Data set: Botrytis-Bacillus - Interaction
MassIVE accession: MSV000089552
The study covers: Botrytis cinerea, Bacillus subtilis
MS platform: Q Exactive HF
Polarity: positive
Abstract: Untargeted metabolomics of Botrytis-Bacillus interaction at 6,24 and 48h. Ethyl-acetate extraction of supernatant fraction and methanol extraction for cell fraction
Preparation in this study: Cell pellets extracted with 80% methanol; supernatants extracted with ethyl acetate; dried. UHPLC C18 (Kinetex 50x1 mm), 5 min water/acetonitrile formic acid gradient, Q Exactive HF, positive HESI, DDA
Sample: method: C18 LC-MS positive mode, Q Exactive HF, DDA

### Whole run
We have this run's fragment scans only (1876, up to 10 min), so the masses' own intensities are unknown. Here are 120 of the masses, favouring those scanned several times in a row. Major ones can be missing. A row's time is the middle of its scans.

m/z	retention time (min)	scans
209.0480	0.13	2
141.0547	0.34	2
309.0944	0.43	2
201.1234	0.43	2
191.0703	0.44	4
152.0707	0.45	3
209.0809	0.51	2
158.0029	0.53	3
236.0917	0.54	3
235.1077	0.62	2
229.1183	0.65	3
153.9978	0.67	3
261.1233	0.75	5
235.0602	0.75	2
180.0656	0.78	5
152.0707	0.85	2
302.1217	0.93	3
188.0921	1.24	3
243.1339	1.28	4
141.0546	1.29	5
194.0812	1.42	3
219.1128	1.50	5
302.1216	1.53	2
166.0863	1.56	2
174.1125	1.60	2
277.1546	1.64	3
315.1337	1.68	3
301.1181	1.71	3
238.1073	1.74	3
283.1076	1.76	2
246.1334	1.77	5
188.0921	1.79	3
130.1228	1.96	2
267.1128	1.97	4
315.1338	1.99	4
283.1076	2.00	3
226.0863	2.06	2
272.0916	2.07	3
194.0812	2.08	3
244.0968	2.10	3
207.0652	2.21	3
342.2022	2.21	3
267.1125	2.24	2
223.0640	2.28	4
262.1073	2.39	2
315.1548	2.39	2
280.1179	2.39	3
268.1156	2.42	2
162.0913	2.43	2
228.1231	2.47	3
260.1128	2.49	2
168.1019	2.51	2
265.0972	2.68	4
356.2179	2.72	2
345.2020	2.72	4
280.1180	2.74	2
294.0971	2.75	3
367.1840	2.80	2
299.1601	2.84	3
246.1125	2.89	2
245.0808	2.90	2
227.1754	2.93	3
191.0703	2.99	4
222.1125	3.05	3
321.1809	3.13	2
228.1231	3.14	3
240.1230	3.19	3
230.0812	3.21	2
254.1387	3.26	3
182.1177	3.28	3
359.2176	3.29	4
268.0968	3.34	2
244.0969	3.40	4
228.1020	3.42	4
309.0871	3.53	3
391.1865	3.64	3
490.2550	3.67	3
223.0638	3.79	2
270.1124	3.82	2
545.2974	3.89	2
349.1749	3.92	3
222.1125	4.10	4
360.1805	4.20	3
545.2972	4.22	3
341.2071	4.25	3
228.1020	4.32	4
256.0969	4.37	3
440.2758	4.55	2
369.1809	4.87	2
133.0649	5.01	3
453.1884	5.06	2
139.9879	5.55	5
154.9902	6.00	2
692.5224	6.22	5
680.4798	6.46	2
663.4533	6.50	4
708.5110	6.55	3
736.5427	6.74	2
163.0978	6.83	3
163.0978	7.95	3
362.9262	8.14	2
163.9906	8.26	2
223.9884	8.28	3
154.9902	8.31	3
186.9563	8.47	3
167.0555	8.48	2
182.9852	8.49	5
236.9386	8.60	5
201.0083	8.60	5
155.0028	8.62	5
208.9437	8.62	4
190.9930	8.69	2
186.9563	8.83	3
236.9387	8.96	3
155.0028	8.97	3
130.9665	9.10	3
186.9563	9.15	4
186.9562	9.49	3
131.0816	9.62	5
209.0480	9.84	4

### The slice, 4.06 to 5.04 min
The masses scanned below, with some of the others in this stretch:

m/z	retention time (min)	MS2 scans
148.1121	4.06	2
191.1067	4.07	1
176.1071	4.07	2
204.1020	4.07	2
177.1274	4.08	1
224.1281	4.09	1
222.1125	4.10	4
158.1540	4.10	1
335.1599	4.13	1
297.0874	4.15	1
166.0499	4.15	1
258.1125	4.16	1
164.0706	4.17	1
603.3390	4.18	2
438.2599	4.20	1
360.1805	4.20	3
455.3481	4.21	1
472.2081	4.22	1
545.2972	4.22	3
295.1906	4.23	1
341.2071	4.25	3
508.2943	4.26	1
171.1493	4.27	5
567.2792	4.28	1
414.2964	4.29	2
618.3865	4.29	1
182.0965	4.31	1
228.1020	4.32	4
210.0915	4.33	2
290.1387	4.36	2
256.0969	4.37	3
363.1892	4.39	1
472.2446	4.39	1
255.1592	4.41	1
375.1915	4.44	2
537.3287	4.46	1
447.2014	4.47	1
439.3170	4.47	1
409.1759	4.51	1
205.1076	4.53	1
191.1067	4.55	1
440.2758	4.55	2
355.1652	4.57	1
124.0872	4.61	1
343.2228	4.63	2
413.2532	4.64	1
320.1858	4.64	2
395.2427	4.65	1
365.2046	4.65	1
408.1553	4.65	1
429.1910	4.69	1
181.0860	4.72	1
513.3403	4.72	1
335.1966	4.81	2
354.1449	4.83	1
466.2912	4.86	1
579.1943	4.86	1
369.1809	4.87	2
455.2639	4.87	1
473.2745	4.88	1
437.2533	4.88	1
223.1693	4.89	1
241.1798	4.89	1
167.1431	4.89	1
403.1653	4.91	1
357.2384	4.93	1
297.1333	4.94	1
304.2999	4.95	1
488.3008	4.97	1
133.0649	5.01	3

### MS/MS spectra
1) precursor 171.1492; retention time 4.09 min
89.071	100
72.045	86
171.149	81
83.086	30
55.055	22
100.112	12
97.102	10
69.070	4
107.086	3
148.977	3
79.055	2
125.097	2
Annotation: Likely formula C9H18N2O ([M+H]+, ion C9H19N2O+).
Candidates for C9H18N2O [M+H]+, with the chance of each: 0.28 3-Cyclohexyl-1,1-dimethylurea, CN(C)C(=O)NC1CCCCC1 | 0.72 none of these

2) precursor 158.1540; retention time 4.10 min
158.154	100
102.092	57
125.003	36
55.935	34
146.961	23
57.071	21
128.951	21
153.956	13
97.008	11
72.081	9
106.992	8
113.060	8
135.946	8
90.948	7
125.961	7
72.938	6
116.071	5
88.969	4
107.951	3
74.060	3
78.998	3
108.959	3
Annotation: Mass differences fit C4H8 to 102.092. Likely formula C9H19NO ([M+H]+, ion C9H20NO+).

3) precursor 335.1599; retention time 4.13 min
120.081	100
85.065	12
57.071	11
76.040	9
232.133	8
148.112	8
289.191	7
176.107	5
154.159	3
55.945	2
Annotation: Likely formula C17H22N2O5 ([M+H]+, ion C17H23N2O5+). Class: Carboxylic acids and derivatives.

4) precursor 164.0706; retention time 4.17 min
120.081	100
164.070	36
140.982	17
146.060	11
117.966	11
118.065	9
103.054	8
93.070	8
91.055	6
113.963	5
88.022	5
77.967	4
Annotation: Mass differences fit H2O to 146.060, CO2 to 120.081. Likely formula C9H9NO2 ([M+H]+, ion C9H10NO2+).

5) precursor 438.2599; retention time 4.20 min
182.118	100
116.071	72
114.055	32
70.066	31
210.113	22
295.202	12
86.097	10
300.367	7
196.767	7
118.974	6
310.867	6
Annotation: Fragments: 182.118 C10H16NO2+, 116.071 C5H10NO2+, 114.055 C5H8NO2+, 70.066 C4H8N+. Likely formula C22H35N3O6 ([M+H]+, ion C22H36N3O6+). Class: Carboxylic acids and derivatives.

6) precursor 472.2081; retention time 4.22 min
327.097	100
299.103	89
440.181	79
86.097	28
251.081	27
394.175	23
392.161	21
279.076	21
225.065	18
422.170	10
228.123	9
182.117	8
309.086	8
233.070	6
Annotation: Likely formula C24H29N3O7 ([M+H]+, ion C24H30N3O7+).

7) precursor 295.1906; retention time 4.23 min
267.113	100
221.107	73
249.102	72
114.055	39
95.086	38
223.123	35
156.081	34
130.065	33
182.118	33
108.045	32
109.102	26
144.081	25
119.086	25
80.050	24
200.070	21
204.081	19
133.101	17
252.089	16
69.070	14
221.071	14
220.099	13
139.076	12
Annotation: Fragments: 139.076 C8H11O2+, 133.101 C10H13+, 119.086 C9H11+, 109.102 C8H13+, 95.086 C7H11+, 69.070 C5H9+. Tentative composition C17H27O4+. Some main peaks are unassigned, so the spectrum may be mixed.

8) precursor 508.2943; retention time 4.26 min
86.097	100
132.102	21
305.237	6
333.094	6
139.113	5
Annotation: By mass alone: 132.102 C6H14NO2+, 86.097 C5H12N+.

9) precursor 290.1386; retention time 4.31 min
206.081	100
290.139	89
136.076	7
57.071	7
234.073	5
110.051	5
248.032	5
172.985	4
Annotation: Likely formula C16H19NO4 ([M+H]+, ion C16H20NO4+).

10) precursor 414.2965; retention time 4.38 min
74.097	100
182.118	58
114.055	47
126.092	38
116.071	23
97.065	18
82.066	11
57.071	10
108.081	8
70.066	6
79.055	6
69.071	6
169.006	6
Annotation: Tentative composition C21H40N3O5+. This spectrum alone may not be enough to confirm it.
Candidates for C21H39N3O5 [M+H]+, with the chance of each: 0.06 CCCCCCCCCCCCCC(=O)NC(CCC(N)=O)C(=O)NCC(=O)O (in silico) | 0.05 CCCCCCCCCCCCCC(=O)NCC(=O)NC(CCC(N)=O)C(=O)O (in silico) | 0.89 none of these

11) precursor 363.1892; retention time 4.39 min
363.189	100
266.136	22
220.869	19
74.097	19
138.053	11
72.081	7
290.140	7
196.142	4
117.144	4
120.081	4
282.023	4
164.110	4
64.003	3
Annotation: Tentative composition C17H28N2NaO5+.
Candidates for C17H28N2O5 [M+Na]+, with the chance of each: 0.13 Perindoprilat, CCCC(NC(C)C(=O)N1C(C(=O)O)CC2CCCCC21)C(=O)O | 0.87 none of these

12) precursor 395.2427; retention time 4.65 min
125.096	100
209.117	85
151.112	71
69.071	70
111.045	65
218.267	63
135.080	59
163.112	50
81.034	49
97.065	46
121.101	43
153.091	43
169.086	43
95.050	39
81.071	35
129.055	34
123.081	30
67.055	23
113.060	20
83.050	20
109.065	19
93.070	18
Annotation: The ion is C22H35O6+.

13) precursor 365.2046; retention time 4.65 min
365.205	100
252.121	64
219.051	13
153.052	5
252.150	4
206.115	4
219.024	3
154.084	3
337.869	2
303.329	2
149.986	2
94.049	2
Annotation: Likely formula C17H30N2O5 ([M+Na]+, ion C17H30N2NaO5+). Class: Carboxylic acids and derivatives.

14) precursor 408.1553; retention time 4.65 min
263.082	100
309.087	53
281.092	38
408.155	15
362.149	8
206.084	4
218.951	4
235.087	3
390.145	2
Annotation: Assigned ions: 309.087 C17H13N2O4+, 281.092 C16H13N2O3+, 263.082 C16H11N2O2+. Likely formula C22H21N3O5 ([M+H]+, ion C22H22N3O5+).
Candidates for C22H21N3O5 [M+H]+, with the chance of each: 0.23 CC(C)C(NC(=O)c1cc2c([nH]c3ccccc32)c(-c2ccc(CO)o2)n1)C(=O)O (in silico) | 0.77 none of these

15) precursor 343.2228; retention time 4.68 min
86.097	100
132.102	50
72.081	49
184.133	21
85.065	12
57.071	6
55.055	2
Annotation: Elutes with scan 13, and the two masses fit one molecule, C17H30N2O5, as [M+Na]+ there and [M+H]+ here. The ion is then C17H31N2O5+.

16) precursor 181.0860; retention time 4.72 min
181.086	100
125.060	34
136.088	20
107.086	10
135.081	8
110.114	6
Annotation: The ion is C10H13O3+.

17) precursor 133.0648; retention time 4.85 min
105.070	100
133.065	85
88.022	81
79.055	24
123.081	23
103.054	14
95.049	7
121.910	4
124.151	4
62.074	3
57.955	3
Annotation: Peaks explained: 105.070 C8H9+, 103.054 C8H7+, 95.049 C6H7O+, 79.055 C6H7+. The ion is C9H9O+.

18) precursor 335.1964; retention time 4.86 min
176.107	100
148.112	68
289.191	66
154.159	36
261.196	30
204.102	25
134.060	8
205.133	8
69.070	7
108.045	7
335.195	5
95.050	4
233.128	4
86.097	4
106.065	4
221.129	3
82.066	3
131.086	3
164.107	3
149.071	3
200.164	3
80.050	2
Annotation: Fragment formulas: 289.191 C17H25N2O2+, 176.107 C11H14NO+, 154.159 C10H20N+, 148.112 C10H14N+. Likely formula C18H26N2O4 ([M+H]+, ion C18H27N2O4+). Class: Carboxylic acids and derivatives.

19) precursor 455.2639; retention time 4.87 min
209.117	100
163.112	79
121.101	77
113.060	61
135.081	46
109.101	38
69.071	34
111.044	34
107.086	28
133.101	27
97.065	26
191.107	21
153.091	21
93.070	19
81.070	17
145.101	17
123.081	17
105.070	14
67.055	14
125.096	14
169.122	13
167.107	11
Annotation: The ion is C24H39O8+.

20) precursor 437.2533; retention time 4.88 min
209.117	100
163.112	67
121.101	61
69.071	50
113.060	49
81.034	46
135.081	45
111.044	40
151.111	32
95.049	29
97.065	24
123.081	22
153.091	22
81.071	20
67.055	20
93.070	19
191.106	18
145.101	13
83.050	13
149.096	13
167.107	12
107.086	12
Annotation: The ion is C24H37O7+.

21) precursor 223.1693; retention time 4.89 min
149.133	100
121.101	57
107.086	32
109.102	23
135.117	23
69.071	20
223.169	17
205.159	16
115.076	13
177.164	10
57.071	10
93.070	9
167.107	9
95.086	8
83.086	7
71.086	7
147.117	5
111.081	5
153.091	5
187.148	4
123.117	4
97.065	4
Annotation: The ion is C14H23O2+.

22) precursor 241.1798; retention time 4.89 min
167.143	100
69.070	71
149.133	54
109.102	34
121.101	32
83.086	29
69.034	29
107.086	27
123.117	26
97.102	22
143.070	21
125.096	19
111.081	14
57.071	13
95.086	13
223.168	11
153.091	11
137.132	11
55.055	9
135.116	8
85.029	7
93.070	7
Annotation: The ion is C14H25O3+.

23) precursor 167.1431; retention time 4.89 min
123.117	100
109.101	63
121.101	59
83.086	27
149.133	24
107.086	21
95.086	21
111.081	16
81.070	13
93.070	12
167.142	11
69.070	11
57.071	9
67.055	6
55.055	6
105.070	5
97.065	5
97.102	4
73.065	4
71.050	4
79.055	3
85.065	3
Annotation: Peaks explained: 149.133 C11H17+, 123.117 C9H15+, 121.101 C9H13+, 109.101 C8H13+, 107.086 C8H11+, 83.086 C6H11+. The ion is C11H19O+.

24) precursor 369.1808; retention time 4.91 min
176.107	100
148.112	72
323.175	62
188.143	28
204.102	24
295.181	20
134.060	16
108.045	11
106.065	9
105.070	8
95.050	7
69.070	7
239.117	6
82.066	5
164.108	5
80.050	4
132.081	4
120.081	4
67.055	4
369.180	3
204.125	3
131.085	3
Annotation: Likely formula C21H24N2O4 ([M+H]+, ion C21H25N2O4+). Class: Carboxylic acids and derivatives.

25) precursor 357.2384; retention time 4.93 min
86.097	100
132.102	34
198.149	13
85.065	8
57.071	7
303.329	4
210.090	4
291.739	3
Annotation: Likely formula C18H32N2O5 ([M+H]+, ion C18H33N2O5+). Class: Carboxylic acids and derivatives.

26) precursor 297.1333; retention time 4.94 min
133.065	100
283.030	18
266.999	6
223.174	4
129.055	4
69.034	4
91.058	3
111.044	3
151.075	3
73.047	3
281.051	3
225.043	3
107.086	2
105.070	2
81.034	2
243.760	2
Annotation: Likely formula C15H20O6 ([M+H]+, ion C15H21O6+). Class: Benzene and substituted derivatives.

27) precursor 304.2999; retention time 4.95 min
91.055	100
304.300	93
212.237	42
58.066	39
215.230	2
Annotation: [M]+ of C21H38N: Benzododecinium, CCCCCCCCCCCC[N+](C)(C)Cc1ccccc1, or an isomer much like it. Class: Benzene and substituted derivatives.

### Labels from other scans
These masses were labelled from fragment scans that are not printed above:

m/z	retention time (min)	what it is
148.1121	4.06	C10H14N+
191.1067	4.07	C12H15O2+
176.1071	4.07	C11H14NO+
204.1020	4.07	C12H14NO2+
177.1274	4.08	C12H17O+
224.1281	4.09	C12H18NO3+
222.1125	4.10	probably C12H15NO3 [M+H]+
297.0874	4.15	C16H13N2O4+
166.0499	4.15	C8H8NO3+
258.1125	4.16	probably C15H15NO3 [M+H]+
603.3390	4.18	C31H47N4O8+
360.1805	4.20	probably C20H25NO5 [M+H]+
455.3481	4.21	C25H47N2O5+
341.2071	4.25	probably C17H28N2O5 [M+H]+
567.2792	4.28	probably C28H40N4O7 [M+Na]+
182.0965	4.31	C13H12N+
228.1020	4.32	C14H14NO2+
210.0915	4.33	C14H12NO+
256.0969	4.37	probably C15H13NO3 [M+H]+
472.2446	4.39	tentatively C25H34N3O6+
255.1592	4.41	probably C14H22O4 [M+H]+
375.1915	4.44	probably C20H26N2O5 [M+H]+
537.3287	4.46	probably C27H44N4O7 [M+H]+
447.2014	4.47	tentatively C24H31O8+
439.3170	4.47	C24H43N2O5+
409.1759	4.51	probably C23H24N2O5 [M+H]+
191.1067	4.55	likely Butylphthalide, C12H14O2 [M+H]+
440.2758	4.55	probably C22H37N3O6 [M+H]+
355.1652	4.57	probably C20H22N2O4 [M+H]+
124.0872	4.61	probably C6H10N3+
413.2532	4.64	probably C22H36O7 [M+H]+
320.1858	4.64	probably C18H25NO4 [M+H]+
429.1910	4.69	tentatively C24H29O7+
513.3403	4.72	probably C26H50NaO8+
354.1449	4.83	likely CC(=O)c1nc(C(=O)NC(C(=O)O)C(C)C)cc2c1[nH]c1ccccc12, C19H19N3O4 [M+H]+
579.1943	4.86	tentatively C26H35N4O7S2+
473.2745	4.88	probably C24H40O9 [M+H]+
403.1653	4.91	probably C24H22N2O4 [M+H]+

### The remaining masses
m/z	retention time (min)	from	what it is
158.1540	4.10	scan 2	probably C9H19NO [M+H]+
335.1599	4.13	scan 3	probably C17H22N2O5 [M+H]+
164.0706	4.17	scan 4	probably C9H9NO2 [M+H]+
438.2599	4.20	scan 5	probably C22H35N3O6 [M+H]+
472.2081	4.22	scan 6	probably C24H29N3O7 [M+H]+
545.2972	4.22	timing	probably [M+H]+ of the molecule that gives 567.2792 (C28H40N4O7)
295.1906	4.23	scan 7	tentatively C17H27O4+ (the spectrum may be mixed)
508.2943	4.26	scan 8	unlabelled
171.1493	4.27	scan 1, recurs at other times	probably C9H18N2O [M+H]+ (perhaps background, or a peak's tail)
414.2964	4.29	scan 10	tentatively C21H40N3O5+
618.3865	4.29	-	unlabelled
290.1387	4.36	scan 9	probably C16H19NO4 [M+H]+
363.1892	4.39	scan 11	tentatively C17H28N2NaO5+
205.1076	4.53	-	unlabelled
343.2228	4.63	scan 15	probably C17H30N2O5 [M+H]+
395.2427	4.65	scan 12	C22H35O6+
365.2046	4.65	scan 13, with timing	probably [M+Na]+ of the molecule that gives 343.2228 (C17H30N2O5)
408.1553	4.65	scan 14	probably C22H21N3O5 [M+H]+
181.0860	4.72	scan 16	C10H13O3+
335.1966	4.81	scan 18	probably C18H26N2O4 [M+H]+
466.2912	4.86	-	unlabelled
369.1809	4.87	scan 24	probably C21H24N2O4 [M+H]+
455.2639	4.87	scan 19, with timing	probably [M+H-H2O]+ of the molecule that gives 473.2745 (C24H40O9)
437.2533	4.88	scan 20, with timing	probably [M+H-2H2O]+ of the molecule that gives 473.2745 (C24H40O9)
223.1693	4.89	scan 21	C14H23O2+
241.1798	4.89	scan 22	C14H25O3+
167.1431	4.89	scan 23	C11H19O+
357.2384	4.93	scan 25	probably C18H32N2O5 [M+H]+
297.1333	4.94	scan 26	probably C15H20O6 [M+H]+
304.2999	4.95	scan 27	Benzododecinium or an isomer, C21H38N [M]+, usually a lab contaminant
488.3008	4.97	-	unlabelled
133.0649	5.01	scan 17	C9H9O+

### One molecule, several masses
- At 4.28 min, 2 masses probably come from one molecule, C28H40N4O7: 567.2792 [M+Na]+ and 545.2972 [M+H]+.
- At 4.63 min, 2 masses probably come from one molecule, C17H30N2O5: 343.2228 [M+H]+ and 365.2046 [M+Na]+.
- At 4.88 min, 3 masses probably come from one molecule, C24H40O9: 473.2745 [M+H]+, 455.2639 [M+H-H2O]+ and 437.2533 [M+H-2H2O]+.